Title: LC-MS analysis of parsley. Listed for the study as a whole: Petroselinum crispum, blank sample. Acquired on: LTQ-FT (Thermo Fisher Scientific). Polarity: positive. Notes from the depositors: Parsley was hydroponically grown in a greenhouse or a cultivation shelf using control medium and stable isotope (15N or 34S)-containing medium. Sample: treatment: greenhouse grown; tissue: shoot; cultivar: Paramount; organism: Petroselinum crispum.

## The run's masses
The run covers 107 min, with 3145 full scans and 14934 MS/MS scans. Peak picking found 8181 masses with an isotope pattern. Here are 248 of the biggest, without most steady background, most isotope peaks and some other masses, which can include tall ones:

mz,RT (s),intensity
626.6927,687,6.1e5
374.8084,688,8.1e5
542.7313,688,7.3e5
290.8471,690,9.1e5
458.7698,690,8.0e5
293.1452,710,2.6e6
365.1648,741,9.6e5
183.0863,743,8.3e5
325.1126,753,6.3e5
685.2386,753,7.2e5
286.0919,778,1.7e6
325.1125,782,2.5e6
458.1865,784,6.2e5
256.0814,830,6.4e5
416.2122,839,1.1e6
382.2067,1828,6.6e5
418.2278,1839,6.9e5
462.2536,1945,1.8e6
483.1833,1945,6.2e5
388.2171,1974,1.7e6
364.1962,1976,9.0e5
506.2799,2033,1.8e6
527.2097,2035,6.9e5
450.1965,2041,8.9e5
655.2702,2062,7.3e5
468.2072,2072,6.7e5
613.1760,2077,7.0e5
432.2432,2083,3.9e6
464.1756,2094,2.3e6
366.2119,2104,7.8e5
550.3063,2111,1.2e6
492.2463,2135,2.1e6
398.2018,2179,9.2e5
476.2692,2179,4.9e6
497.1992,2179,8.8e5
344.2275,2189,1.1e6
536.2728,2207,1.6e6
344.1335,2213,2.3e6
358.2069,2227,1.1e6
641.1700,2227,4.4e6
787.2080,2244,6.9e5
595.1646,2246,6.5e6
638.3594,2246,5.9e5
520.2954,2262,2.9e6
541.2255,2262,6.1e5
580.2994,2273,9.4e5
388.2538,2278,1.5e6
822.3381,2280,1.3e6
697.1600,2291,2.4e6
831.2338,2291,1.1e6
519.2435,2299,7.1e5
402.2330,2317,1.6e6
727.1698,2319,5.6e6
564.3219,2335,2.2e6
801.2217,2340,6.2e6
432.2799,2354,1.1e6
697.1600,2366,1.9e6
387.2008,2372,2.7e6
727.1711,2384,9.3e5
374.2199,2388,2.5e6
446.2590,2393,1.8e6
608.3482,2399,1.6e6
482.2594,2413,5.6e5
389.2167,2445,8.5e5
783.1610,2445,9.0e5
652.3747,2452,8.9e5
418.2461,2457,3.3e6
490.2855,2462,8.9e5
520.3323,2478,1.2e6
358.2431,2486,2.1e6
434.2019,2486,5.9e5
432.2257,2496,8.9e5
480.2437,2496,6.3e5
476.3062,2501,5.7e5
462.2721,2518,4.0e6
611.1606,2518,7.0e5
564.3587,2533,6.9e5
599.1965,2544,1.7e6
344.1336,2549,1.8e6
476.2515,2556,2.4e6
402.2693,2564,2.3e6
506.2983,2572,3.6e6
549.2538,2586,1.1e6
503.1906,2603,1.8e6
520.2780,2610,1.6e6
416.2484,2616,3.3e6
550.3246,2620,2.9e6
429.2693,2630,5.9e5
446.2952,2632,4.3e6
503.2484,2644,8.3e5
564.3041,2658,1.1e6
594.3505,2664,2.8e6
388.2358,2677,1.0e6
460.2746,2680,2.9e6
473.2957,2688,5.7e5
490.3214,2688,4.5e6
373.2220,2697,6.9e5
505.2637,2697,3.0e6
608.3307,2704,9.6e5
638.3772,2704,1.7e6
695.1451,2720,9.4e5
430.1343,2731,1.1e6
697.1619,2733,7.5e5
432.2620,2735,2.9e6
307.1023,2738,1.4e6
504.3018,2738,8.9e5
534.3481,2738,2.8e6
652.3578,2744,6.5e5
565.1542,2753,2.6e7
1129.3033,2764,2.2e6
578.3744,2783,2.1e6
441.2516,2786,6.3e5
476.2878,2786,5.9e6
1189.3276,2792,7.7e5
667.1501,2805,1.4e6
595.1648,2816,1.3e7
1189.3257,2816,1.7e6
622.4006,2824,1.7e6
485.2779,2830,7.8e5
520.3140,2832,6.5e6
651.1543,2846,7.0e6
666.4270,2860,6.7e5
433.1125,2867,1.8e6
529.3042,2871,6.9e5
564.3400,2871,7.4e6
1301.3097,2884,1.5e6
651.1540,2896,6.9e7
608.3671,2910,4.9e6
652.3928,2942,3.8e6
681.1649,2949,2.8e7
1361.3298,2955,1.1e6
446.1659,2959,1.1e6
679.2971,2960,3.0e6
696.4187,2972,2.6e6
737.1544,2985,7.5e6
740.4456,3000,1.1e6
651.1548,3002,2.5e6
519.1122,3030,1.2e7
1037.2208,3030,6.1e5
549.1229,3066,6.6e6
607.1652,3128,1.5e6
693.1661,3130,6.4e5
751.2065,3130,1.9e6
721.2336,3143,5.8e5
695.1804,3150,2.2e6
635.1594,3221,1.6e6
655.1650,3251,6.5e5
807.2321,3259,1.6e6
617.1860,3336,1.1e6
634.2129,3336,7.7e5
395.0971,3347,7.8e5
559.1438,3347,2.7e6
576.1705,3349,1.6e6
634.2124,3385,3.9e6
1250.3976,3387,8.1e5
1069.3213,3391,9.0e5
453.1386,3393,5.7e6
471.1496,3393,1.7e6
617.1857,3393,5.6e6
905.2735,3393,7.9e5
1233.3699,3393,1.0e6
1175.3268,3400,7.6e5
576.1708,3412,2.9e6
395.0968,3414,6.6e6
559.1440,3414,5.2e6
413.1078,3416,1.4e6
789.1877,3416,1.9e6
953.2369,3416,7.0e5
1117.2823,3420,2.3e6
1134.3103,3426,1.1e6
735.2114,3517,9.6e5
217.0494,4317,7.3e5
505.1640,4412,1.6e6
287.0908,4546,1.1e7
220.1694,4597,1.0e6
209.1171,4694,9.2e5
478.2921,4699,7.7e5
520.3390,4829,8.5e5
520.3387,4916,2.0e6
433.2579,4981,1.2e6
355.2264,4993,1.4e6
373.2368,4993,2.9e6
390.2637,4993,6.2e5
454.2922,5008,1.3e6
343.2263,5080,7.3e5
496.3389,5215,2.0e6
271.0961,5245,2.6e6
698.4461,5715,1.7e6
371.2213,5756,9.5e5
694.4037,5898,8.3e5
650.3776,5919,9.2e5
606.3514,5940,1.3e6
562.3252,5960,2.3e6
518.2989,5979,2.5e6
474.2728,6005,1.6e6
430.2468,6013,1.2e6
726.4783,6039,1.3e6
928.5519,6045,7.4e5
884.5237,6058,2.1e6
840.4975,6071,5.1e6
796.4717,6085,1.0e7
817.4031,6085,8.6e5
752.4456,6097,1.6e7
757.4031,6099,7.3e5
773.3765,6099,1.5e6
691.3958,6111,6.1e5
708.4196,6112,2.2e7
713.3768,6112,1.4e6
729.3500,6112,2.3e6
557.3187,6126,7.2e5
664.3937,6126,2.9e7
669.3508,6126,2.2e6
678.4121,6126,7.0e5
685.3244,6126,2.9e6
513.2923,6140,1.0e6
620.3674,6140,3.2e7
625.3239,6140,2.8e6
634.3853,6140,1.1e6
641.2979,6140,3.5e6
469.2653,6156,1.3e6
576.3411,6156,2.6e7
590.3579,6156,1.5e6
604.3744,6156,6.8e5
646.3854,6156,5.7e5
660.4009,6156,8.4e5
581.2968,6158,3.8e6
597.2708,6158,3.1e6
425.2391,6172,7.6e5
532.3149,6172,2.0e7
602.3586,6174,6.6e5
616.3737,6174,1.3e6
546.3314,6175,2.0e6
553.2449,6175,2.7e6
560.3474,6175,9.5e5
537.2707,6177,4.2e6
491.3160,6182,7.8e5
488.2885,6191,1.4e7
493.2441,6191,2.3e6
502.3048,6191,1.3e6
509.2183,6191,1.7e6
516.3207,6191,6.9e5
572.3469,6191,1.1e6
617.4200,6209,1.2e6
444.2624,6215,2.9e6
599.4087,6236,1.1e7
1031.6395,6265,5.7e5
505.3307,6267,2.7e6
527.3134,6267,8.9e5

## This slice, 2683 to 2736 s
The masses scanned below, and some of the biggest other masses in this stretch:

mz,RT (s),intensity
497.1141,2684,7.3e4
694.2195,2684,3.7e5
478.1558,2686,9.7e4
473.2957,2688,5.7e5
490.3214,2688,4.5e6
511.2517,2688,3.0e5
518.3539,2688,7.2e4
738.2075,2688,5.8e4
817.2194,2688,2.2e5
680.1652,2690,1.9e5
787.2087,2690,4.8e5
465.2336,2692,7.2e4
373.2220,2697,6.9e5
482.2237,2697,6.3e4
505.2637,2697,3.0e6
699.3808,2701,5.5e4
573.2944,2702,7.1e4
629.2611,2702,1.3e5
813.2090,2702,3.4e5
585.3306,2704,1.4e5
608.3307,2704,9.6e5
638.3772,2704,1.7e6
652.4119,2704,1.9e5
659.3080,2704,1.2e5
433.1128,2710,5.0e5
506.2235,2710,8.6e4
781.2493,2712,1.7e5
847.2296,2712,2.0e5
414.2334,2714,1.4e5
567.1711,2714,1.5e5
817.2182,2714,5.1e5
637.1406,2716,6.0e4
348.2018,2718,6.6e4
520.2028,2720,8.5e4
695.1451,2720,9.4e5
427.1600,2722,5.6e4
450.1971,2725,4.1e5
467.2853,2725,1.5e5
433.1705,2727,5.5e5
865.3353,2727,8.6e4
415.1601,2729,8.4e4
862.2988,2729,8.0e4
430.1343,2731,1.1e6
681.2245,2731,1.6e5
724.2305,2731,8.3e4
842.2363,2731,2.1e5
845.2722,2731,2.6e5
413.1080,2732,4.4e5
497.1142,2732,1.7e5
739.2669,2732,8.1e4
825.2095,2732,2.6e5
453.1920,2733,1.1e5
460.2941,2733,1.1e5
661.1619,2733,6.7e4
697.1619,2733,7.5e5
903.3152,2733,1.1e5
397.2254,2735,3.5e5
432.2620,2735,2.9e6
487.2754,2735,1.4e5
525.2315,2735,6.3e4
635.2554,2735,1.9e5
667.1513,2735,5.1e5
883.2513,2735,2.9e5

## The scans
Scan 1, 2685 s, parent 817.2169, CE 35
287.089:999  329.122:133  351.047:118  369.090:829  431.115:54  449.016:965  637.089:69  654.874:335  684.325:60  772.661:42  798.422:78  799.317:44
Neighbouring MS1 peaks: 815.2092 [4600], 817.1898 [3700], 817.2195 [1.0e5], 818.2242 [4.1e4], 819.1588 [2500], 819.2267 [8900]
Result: Tentative composition C38H41O20+.
Annotated peaks:
- 329.122: C15H21O8+

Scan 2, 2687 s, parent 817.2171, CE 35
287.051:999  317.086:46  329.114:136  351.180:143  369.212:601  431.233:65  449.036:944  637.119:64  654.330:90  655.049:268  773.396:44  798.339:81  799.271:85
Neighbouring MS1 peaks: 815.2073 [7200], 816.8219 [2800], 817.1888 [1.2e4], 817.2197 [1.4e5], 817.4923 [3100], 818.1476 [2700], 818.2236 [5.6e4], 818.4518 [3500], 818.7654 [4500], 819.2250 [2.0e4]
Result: Tentative composition C38H41O20+.

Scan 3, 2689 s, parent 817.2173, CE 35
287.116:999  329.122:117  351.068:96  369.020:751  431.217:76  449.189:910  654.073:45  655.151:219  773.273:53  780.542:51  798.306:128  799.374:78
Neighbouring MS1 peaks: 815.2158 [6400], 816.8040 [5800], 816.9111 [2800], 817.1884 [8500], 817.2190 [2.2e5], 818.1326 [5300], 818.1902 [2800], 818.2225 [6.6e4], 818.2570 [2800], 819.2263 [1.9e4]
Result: Tentative composition C38H41O20+. This scan alone may not settle the call.

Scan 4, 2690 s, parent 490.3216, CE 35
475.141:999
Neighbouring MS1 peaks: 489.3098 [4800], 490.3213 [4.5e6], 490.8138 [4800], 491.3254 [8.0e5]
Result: Tentative composition C21H48NO11+. This ion alone may not settle the call. Much of the strong signal is not assigned to this ion.

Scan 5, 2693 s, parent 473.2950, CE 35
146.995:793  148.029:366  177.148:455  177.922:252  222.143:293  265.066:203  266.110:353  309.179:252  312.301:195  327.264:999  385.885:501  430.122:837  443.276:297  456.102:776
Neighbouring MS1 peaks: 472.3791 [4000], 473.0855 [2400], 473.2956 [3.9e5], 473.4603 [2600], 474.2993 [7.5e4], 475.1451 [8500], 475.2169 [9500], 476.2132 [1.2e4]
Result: Tentative composition C21H45O11+. This scan alone may not settle the call. Much of the strong signal is not assigned to this ion.

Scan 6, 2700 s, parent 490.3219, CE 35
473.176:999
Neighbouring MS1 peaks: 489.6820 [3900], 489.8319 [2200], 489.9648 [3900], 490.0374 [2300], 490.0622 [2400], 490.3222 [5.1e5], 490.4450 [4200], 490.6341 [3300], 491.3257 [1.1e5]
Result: Tentative composition C21H48NO11+. This ion alone may not settle the call. Much of the strong signal is not assigned to this ion.

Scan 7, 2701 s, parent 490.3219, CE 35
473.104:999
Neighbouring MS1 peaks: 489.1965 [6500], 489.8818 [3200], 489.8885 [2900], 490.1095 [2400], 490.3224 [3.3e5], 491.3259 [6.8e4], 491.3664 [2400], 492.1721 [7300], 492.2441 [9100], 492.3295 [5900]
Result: Tentative composition C21H48NO11+. This ion alone may not settle the call. Much of the strong signal is not assigned to this ion.

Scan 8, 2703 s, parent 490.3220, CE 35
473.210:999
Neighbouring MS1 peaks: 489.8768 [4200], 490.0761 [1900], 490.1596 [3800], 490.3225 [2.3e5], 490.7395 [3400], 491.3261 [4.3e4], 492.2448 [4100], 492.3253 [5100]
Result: Tentative composition C21H48NO11+. This ion alone may not settle the call. Much of the strong signal is not assigned to this ion.

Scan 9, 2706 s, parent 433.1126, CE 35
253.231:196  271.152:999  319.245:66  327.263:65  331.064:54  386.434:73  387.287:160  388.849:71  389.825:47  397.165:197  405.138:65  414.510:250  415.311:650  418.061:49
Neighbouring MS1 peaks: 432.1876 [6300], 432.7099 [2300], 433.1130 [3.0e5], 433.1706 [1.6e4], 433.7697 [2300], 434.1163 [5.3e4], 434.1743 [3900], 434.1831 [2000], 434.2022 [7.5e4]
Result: Tentative composition C21H21O10+. This scan alone may not settle the call. Much of the strong signal is not assigned to this ion.

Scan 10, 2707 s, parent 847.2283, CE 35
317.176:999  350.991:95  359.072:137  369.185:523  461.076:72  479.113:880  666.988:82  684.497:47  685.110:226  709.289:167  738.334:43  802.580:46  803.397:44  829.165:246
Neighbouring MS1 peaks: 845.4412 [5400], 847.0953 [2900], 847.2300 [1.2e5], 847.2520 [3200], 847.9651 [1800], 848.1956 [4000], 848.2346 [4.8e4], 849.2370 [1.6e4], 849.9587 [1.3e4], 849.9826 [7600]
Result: Tentative composition C39H43O21+.

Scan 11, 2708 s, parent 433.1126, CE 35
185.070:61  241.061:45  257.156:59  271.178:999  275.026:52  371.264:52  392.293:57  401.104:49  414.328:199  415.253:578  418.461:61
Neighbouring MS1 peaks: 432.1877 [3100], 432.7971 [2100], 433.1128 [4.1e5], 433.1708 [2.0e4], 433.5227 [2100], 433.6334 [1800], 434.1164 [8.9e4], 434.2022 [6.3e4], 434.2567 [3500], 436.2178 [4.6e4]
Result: Tentative composition C21H21O10+. This scan alone may not settle the call. Much of the strong signal is not assigned to this ion.

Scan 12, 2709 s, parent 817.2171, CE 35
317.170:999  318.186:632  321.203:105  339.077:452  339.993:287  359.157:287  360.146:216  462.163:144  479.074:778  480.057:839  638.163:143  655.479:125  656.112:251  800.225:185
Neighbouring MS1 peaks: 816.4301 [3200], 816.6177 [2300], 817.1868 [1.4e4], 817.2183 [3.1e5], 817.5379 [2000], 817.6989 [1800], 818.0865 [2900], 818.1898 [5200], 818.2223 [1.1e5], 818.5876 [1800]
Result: Tentative composition C38H41O20+. This scan alone may not settle the call. Much of the strong signal is not assigned to this ion.

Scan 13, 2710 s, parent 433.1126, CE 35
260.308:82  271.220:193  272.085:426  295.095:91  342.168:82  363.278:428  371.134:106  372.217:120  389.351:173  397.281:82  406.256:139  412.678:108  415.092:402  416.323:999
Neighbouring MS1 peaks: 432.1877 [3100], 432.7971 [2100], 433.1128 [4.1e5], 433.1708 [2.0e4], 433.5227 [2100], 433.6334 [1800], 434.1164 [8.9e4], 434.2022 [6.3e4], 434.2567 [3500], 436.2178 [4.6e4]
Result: Tentative composition C21H21O10+. Much of the strong signal is not assigned to this ion.

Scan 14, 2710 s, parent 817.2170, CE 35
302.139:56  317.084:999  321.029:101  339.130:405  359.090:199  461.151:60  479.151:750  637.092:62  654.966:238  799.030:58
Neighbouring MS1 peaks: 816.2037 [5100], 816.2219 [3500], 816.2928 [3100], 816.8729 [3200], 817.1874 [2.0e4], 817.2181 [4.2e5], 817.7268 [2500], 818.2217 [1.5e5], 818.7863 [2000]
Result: Tentative composition C38H41O20+. This scan alone may not settle the call.

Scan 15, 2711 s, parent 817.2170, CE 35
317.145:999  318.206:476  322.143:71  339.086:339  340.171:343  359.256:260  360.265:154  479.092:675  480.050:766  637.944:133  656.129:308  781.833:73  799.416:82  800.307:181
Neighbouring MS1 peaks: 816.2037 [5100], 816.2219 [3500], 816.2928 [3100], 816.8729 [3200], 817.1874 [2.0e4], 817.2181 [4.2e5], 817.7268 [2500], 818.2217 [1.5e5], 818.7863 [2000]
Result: Tentative composition C38H41O20+. This scan alone may not settle the call.

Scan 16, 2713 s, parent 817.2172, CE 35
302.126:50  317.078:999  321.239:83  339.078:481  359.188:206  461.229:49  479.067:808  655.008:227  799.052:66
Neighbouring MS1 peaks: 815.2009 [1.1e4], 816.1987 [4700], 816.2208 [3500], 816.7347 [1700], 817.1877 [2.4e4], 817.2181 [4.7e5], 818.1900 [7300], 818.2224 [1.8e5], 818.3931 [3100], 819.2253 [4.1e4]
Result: Tentative composition C38H41O20+. This scan alone may not settle the call.

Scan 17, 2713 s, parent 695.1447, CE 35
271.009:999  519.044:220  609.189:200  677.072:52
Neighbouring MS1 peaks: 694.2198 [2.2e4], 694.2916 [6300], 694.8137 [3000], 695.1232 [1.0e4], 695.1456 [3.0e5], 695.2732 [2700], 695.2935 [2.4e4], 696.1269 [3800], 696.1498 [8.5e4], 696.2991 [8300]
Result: C30H31O19+; most likely C30H30O19 as [M+H]+. No structure assigned. This scan alone may not settle the call.
Possible structures for C30H30O19 [M+H]+ (probability):
- Apigenin 7-glucuronide-4'-(6''-malonylglucoside), O=C(O)CC(=O)OCC1OC(Oc2ccc(-c3cc(=O)c4c(O)cc(OC5OC(C(=O)O)C(O)C(O)C5O)cc4o3)cc2)C(O)C(O)C1O 11%
- something else 89%
Annotated peaks:
- 271.009: C10H7O9+

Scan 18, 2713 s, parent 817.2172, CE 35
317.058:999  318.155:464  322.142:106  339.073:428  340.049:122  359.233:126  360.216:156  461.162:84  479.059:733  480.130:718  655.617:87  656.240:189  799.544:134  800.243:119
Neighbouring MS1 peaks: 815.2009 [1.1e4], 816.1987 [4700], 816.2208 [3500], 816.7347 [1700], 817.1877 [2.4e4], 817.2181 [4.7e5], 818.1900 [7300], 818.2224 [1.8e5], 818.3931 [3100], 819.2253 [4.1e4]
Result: Tentative composition C38H41O20+. This scan alone may not settle the call.

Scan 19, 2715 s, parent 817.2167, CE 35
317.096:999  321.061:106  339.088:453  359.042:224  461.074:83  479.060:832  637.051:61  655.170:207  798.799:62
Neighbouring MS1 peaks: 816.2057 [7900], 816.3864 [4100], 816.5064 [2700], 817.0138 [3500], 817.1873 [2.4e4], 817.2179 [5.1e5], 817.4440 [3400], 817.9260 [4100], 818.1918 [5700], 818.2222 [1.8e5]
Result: Tentative composition C38H41O20+. This scan alone may not settle the call.
Annotated peaks:
- 317.096: C24H13O+
- 321.061: C15H13O8+
- 339.088: C19H15O6+
- 479.060: C24H15O11+

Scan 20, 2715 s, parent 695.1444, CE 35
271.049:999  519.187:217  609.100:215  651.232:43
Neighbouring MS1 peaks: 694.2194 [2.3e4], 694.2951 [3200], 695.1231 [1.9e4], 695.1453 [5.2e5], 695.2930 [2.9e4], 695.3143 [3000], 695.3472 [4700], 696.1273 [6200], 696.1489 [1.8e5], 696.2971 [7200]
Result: Tentative composition C30H31O19+. This scan alone may not settle the call. Much of the strong signal is not assigned to this ion.

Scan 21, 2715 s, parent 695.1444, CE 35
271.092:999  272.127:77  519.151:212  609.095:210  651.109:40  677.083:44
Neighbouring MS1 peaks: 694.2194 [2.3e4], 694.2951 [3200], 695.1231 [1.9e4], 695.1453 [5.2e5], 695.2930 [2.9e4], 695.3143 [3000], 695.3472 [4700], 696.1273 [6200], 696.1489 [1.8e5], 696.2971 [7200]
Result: Tentative composition C30H31O19+. This scan alone may not settle the call. Much of the strong signal is not assigned to this ion.

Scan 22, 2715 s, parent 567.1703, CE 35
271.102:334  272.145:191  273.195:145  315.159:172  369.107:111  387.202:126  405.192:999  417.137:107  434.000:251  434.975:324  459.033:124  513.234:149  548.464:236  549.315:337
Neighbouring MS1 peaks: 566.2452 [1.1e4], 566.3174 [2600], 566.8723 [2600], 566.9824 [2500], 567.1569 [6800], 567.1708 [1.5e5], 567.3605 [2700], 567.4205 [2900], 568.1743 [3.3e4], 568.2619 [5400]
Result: Tentative composition C26H31O14+. Much of the strong signal is not assigned to this ion.

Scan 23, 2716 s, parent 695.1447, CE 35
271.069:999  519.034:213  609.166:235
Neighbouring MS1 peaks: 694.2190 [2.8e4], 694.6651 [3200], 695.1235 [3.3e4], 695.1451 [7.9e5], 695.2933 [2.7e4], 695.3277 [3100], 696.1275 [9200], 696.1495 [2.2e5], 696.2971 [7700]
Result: Tentative composition C30H31O19+. This scan alone may not settle the call.

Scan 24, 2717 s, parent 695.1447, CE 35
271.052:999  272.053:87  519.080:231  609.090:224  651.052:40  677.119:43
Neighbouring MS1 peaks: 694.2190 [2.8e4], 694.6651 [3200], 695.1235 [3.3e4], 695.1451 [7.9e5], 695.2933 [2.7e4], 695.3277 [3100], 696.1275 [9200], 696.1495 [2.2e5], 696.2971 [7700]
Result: Tentative composition C30H31O19+. This scan alone may not settle the call.

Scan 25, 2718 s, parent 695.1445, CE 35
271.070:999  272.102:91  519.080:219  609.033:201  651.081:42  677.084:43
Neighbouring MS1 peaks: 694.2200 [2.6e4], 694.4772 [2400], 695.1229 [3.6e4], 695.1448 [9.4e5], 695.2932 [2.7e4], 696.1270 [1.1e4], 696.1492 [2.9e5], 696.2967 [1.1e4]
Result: Tentative composition C30H31O19+. This scan alone may not settle the call. Much of the strong signal is not assigned to this ion.

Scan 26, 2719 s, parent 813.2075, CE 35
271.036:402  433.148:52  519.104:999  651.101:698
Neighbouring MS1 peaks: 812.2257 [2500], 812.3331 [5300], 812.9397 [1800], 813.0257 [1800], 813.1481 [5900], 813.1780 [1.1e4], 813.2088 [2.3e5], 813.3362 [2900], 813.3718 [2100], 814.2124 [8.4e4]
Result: Ion formula C35H41O22+; adduct and structure open. This scan alone may not settle the call.
Annotated peaks:
- 433.148: C22H25O9+
- 519.104: C13H27O21+
- 651.101: C24H27O21+

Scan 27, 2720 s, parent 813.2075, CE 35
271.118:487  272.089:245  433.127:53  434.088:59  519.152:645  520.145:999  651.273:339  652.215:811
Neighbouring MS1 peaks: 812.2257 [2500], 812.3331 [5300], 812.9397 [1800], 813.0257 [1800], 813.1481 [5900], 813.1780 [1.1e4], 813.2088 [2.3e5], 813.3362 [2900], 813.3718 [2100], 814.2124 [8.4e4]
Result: Ion formula C35H41O22+; adduct and structure open. This scan alone may not settle the call.

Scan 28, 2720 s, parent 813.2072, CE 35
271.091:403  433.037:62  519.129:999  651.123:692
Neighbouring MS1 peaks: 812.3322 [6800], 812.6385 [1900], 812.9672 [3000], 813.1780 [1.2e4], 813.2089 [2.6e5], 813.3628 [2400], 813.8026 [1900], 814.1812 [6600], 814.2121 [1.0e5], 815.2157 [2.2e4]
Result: Ion formula C35H41O22+; adduct and structure open. This scan alone may not settle the call. Much of the strong signal is not assigned to this ion.

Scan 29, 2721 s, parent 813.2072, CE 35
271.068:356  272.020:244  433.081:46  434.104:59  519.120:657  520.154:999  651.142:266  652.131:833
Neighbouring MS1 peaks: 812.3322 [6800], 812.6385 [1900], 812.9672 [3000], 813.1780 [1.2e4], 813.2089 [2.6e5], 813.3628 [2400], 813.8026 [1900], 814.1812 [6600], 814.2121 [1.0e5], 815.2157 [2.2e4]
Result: Ion formula C35H41O22+; adduct and structure open. This scan alone may not settle the call.
Annotated peaks:
- 433.081: C13H21O16+
- 519.120: C17H27O18+
- 520.154: C32H24O7+•
- 651.142: C25H31O20+

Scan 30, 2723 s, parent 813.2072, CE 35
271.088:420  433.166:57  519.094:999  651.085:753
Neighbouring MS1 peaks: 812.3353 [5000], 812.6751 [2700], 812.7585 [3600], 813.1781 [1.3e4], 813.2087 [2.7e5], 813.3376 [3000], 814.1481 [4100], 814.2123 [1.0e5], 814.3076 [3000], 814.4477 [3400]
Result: Ion formula C35H41O22+; adduct and structure open. This scan alone may not settle the call.

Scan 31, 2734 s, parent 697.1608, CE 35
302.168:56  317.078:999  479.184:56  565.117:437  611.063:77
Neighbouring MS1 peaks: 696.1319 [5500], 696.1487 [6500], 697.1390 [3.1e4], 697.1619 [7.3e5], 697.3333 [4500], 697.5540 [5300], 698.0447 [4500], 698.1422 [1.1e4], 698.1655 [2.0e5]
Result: Candidate ion formulas, none certain: C22H39N2O19P2+ 0.16. Mass differences fit C5H8O4 to 565.117.

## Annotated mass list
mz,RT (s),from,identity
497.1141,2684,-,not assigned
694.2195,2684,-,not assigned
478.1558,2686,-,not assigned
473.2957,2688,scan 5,"tentatively C21H45O11+ (the spectrum may be mixed), in a PEG-type series, so probably a contaminant"
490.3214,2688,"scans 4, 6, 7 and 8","tentatively C21H48NO11+ (the spectrum may be mixed), in a PEG-type series, so probably a contaminant"
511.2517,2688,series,"probably an ethoxylated polymer, one of a series with steps of C2H4O"
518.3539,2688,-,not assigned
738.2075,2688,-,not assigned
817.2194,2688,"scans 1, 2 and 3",tentatively C38H41O20+
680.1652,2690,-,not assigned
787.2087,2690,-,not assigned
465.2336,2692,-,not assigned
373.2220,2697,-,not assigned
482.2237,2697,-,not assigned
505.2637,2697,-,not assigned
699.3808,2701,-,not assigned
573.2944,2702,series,"probably an ethoxylated polymer, one of a series with steps of C2H4O"
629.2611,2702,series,"probably an ethoxylated polymer, one of a series with steps of C2H4O"
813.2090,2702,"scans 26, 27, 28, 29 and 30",probably C35H41O22+
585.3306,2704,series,"probably an ethoxylated polymer, one of a series with steps of C2H4O"
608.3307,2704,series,"probably an ethoxylated polymer, one of a series with steps of C2H4O"
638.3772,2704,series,"probably an ethoxylated polymer, one of a series with steps of C2H4O"
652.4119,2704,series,"probably an ethoxylated polymer, one of a series with steps of C2H4O"
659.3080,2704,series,"probably an ethoxylated polymer, one of a series with steps of C2H4O"
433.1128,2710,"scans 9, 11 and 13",tentatively C21H21O10+ (the spectrum may be mixed)
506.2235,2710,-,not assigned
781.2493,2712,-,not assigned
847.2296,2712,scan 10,tentatively C39H43O21+
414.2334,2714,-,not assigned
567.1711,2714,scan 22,tentatively C26H31O14+ (the spectrum may be mixed)
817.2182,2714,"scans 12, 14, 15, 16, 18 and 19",tentatively C38H41O20+ (the spectrum may be mixed)
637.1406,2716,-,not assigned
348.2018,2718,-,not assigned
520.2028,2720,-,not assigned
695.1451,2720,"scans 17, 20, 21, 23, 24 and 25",probably C30H30O19 [M+H]+
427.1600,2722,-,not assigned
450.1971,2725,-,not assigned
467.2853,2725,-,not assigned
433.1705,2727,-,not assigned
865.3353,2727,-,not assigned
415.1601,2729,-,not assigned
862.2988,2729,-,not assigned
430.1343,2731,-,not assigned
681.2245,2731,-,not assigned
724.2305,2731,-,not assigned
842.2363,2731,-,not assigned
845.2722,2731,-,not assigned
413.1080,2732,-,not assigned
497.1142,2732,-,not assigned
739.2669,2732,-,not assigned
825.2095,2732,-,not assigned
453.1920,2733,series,"probably an ethoxylated polymer, one of a series with steps of C2H4O"
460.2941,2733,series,"probably an ethoxylated polymer, one of a series with steps of C2H4O"
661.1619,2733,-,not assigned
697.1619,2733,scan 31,not assigned
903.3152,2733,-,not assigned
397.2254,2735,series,"probably an ethoxylated polymer, one of a series with steps of C2H4O"
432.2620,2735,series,"probably an ethoxylated polymer, one of a series with steps of C2H4O"
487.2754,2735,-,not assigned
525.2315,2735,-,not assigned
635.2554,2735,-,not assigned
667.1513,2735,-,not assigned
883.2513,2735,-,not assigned